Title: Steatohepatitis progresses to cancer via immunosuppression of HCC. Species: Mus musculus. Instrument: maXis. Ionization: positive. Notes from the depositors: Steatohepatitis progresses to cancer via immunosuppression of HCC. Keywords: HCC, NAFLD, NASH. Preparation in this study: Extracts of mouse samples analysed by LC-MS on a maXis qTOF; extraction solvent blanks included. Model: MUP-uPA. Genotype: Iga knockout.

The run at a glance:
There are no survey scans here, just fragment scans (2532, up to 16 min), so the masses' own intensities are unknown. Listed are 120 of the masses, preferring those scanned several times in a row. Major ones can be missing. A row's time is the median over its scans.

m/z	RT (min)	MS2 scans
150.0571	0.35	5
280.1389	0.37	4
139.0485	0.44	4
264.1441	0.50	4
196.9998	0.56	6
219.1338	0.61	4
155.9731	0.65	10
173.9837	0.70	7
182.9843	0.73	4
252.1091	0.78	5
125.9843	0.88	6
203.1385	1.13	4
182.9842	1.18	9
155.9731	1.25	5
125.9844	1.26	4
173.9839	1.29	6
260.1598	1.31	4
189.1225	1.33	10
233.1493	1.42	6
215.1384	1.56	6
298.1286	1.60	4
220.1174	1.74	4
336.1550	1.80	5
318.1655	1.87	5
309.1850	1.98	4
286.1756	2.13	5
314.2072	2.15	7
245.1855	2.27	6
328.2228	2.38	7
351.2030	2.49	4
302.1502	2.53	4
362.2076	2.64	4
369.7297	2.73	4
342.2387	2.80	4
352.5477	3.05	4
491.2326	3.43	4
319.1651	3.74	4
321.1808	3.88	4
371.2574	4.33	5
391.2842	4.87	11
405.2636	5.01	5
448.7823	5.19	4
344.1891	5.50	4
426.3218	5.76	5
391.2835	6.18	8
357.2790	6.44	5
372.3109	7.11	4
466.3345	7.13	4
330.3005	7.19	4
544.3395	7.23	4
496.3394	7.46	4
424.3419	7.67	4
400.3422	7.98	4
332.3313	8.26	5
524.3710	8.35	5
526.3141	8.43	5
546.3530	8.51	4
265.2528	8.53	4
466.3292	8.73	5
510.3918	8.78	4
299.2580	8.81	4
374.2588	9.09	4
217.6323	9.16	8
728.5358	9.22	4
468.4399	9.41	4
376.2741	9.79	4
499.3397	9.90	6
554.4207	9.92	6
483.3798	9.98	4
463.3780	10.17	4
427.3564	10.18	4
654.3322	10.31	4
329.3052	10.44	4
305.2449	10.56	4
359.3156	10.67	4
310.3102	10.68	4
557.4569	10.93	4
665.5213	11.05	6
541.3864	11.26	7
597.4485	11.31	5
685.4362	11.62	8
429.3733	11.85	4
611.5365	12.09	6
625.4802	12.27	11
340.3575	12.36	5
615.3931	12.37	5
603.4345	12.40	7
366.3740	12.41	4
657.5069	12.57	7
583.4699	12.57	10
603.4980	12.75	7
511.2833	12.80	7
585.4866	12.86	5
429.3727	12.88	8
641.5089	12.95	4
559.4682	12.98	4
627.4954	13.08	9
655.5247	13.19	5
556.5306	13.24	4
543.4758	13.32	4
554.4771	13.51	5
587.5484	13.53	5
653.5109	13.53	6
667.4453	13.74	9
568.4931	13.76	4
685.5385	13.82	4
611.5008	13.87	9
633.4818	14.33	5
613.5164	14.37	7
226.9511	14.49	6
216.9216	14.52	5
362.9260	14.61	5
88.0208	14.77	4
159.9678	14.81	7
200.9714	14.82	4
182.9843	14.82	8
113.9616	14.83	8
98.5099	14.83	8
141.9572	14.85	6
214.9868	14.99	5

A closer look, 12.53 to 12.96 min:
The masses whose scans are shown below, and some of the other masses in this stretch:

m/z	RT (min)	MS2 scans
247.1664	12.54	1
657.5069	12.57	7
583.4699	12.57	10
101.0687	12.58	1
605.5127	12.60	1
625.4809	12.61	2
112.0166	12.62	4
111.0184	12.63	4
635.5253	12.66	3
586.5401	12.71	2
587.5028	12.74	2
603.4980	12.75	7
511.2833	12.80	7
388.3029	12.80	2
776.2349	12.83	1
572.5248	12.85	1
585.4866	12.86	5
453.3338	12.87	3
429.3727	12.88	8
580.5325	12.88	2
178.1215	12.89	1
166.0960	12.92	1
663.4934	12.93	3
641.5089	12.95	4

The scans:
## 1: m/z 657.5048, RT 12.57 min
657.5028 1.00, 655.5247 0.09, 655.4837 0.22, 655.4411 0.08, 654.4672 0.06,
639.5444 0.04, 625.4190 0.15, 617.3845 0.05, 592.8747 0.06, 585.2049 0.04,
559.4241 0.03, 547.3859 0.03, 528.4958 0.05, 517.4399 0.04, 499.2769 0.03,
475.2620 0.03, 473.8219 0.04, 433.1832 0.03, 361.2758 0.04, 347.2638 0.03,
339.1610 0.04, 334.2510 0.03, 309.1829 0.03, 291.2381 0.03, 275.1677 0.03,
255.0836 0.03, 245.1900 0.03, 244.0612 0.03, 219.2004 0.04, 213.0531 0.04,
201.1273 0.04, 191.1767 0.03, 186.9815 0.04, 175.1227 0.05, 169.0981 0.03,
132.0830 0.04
Best ion formula, uncertain: C39H70NaO6+. This scan alone may not settle the call.

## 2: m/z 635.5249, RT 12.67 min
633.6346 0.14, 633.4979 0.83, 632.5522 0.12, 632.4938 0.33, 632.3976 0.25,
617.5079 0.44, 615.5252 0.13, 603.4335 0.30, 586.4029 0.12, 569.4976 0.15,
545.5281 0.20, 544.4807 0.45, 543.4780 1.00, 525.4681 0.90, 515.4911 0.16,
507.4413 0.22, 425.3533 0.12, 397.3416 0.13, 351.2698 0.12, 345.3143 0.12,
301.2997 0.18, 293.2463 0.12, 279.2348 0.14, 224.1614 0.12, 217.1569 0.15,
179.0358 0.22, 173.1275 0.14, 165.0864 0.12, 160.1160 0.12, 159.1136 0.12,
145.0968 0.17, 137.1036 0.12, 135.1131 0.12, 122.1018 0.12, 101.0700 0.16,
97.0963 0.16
Best ion formula, uncertain: C39H71O6+. Some main peaks are unassigned, so the spectrum may be mixed.

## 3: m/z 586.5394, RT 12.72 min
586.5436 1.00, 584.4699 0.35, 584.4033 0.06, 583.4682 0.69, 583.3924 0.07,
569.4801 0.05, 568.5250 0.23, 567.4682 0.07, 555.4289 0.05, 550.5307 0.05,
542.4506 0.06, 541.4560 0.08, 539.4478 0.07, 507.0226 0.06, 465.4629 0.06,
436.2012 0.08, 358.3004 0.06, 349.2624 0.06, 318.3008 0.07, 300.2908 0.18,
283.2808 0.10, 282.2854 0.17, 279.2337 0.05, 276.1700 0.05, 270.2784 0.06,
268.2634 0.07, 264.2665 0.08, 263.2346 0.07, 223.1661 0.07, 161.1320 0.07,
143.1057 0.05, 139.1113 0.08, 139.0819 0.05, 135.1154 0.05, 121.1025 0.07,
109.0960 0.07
Best ion formula, uncertain: C35H72NO5+.

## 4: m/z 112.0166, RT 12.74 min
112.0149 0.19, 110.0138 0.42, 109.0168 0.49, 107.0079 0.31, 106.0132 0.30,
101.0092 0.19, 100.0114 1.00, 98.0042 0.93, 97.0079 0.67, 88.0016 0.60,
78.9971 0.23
Best ion formula, uncertain: CH7NO3P+. This scan alone may not settle the call. Some main peaks are unassigned, so the spectrum may be mixed.

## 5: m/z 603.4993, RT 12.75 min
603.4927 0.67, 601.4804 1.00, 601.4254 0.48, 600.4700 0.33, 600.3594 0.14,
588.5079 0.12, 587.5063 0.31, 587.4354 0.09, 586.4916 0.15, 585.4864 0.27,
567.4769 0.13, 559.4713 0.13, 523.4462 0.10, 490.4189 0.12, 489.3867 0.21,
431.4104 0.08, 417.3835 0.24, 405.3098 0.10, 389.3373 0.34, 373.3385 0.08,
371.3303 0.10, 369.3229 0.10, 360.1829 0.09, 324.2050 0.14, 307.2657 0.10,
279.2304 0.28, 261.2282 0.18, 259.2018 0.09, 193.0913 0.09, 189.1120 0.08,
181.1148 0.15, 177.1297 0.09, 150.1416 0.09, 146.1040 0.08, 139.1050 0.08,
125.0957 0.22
Precursor loses H2O to 585.4864, 2 H2O to 567.4769.

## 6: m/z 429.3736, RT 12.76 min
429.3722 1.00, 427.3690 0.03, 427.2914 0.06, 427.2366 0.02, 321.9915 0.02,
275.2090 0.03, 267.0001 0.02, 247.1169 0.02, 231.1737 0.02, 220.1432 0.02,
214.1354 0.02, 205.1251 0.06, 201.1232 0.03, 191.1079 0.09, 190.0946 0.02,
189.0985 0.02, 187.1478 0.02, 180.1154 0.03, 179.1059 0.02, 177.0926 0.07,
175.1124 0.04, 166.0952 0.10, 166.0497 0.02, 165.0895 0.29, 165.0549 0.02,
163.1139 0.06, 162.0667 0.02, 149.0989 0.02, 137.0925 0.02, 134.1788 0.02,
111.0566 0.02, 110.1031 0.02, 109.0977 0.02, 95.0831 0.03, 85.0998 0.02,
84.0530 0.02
The ion is C29H49O2+. This scan alone may not settle the call.

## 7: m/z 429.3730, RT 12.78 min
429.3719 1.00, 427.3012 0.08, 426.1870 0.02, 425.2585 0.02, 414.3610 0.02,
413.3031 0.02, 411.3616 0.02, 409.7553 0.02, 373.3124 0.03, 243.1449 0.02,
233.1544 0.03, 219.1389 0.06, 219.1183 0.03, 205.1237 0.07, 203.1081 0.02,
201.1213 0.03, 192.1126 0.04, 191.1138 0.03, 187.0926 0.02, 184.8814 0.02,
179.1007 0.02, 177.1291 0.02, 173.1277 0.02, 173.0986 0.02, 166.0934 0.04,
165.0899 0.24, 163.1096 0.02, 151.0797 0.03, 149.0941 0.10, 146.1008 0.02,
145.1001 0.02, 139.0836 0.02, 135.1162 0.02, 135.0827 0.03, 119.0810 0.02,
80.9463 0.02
The ion is C29H49O2+.

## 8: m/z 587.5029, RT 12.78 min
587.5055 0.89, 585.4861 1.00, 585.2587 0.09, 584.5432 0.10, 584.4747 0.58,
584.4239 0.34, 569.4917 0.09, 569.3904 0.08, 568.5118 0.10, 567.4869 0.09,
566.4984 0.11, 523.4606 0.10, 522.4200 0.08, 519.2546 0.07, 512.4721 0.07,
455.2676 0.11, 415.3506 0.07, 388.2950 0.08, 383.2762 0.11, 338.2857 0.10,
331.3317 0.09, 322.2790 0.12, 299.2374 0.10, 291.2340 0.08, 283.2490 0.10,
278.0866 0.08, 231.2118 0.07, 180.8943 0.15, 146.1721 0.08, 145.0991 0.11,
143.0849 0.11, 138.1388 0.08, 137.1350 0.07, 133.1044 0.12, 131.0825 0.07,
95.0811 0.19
Best ion formula, uncertain: C38H67O4+.

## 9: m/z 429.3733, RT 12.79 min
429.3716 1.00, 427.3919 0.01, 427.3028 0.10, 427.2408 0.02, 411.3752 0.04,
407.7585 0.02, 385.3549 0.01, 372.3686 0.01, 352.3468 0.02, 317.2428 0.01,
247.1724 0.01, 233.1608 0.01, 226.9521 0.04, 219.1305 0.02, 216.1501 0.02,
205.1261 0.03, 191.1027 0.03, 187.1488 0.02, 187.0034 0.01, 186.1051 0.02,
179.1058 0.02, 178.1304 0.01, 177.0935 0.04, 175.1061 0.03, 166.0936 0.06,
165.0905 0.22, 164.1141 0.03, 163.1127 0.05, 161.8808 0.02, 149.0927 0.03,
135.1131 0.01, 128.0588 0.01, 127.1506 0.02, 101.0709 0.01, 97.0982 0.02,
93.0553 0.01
The ion is C29H49O2+.

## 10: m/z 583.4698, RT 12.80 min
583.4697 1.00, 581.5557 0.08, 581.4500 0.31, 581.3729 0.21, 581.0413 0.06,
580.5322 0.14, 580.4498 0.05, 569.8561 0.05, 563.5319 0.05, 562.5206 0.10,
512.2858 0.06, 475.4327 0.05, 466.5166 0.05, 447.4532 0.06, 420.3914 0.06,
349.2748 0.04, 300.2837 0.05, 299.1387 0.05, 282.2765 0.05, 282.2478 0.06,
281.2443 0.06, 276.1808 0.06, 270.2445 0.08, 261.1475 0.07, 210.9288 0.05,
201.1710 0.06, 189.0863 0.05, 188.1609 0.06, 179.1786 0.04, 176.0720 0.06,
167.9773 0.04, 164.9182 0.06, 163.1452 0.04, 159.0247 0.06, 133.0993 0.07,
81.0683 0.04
Best ion formula, uncertain: C38H63O4+. This scan alone may not settle the call.

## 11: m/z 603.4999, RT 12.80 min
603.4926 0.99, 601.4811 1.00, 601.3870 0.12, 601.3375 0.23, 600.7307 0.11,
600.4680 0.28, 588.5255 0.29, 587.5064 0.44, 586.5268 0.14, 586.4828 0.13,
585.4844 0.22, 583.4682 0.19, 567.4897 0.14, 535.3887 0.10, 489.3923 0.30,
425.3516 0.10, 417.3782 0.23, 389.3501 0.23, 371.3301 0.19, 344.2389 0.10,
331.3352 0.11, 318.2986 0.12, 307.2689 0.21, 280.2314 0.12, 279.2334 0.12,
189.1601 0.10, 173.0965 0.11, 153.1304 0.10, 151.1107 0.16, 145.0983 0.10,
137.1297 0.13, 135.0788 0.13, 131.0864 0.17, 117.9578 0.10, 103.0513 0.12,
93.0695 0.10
Small ions: 131.0864 C10H11+, 93.0695 C7H9+.

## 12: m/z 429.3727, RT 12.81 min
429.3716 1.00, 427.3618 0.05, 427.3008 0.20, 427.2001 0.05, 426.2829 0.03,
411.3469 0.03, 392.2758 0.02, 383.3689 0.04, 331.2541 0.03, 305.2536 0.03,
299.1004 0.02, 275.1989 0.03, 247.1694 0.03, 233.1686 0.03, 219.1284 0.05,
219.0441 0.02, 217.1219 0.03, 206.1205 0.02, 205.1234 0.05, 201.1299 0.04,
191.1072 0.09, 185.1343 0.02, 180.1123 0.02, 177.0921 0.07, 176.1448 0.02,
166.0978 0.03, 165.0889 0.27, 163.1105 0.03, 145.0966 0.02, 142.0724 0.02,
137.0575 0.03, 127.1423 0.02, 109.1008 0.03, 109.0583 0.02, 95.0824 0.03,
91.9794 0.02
The ion is C29H49O2+.

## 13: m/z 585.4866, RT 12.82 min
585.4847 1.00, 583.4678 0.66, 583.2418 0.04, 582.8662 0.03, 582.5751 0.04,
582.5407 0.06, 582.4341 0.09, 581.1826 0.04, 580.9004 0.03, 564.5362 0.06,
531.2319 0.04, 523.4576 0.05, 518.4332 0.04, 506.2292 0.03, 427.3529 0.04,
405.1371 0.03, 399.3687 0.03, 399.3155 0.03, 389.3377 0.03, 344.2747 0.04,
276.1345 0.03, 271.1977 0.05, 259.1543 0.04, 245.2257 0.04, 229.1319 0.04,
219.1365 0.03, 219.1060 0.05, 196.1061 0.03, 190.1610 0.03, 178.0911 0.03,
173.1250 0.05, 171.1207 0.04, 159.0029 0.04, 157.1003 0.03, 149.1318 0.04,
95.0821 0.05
Best ion formula, uncertain: C36H66NaO4+. Another ion of the same compound would help confirm this.

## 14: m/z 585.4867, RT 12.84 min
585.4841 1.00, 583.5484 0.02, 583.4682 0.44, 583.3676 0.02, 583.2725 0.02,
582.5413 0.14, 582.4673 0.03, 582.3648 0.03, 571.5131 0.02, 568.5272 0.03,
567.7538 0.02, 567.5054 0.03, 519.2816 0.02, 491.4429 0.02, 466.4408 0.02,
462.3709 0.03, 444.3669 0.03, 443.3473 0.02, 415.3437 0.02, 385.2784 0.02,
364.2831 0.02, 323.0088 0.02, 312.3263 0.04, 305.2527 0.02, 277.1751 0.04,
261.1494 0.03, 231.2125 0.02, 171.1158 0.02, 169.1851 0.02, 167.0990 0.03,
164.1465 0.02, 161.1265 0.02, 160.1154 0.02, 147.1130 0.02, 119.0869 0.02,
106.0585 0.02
Best ion formula, uncertain: C36H66NaO4+. Another ion of the same compound would help confirm this.

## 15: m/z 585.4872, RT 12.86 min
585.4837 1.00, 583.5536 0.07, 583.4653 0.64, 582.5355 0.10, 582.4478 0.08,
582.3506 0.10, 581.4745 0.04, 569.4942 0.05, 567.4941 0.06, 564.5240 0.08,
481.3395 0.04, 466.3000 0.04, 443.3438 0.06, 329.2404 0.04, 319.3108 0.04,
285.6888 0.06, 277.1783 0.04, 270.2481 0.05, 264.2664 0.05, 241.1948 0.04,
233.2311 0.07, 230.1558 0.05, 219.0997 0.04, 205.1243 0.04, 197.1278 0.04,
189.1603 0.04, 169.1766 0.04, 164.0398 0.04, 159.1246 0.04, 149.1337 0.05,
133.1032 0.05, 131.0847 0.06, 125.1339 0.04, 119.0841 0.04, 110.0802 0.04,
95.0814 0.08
Best ion formula, uncertain: C36H66NaO4+. Another ion of the same compound would help confirm this.

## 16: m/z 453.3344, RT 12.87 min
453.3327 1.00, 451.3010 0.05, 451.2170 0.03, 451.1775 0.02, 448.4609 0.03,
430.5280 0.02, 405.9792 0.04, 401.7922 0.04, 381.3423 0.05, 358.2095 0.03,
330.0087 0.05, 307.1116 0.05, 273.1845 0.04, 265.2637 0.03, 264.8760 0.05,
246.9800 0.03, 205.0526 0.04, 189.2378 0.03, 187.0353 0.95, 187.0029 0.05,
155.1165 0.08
Best ion formula, uncertain: C30H45O3+. This scan alone may not settle the call.

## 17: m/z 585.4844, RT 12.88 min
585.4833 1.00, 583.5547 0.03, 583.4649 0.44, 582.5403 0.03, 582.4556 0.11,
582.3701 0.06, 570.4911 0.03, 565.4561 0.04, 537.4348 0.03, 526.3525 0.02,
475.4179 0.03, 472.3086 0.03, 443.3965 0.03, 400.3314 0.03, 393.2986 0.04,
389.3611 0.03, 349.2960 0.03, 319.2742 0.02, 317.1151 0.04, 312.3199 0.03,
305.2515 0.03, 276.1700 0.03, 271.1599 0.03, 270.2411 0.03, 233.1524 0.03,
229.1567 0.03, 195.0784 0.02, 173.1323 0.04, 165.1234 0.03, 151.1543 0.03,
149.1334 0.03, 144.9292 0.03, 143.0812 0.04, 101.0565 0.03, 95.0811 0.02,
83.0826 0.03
Best ion formula, uncertain: C38H65O4+. This scan alone may not settle the call.

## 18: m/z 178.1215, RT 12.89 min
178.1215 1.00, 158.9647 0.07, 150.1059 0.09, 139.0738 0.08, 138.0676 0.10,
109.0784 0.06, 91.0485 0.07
Best ion formula, uncertain: C11H16NO+. This scan alone may not settle the call.

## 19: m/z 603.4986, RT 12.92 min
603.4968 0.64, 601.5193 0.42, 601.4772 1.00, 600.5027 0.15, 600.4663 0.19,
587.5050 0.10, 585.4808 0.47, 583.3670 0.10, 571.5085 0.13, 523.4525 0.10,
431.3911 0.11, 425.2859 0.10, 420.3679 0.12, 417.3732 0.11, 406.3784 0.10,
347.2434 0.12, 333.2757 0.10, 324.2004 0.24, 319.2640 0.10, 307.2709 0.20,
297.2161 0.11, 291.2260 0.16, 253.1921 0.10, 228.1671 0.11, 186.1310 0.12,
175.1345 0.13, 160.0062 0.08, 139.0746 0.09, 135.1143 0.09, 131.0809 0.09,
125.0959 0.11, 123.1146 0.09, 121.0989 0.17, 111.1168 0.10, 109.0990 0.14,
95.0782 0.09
The ion is C38H67O5+. This scan alone may not settle the call.

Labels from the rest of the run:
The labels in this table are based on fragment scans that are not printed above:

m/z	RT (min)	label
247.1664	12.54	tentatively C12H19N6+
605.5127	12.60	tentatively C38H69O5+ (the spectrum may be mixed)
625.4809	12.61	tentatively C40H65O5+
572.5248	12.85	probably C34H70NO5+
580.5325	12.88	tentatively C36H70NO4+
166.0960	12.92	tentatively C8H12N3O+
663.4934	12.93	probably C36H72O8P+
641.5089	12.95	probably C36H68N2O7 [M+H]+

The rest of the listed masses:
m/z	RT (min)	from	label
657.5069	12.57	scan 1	tentatively C39H70NaO6+
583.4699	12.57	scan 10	tentatively C38H63O4+
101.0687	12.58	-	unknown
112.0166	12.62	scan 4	tentatively CH7NO3P+ (the spectrum may be mixed)
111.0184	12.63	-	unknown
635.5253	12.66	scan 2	tentatively C39H71O6+ (the spectrum may be mixed)
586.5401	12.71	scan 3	tentatively C35H72NO5+
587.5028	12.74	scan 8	tentatively C38H67O4+
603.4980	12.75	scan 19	probably C38H67O5+
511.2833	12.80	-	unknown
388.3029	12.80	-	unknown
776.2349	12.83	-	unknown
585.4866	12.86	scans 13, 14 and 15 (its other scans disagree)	tentatively C36H66NaO4+
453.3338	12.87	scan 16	tentatively C30H45O3+
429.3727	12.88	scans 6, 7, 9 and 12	probably C29H49O2+
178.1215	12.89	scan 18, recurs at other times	tentatively C11H16NO+ (perhaps background, or a peak's tail)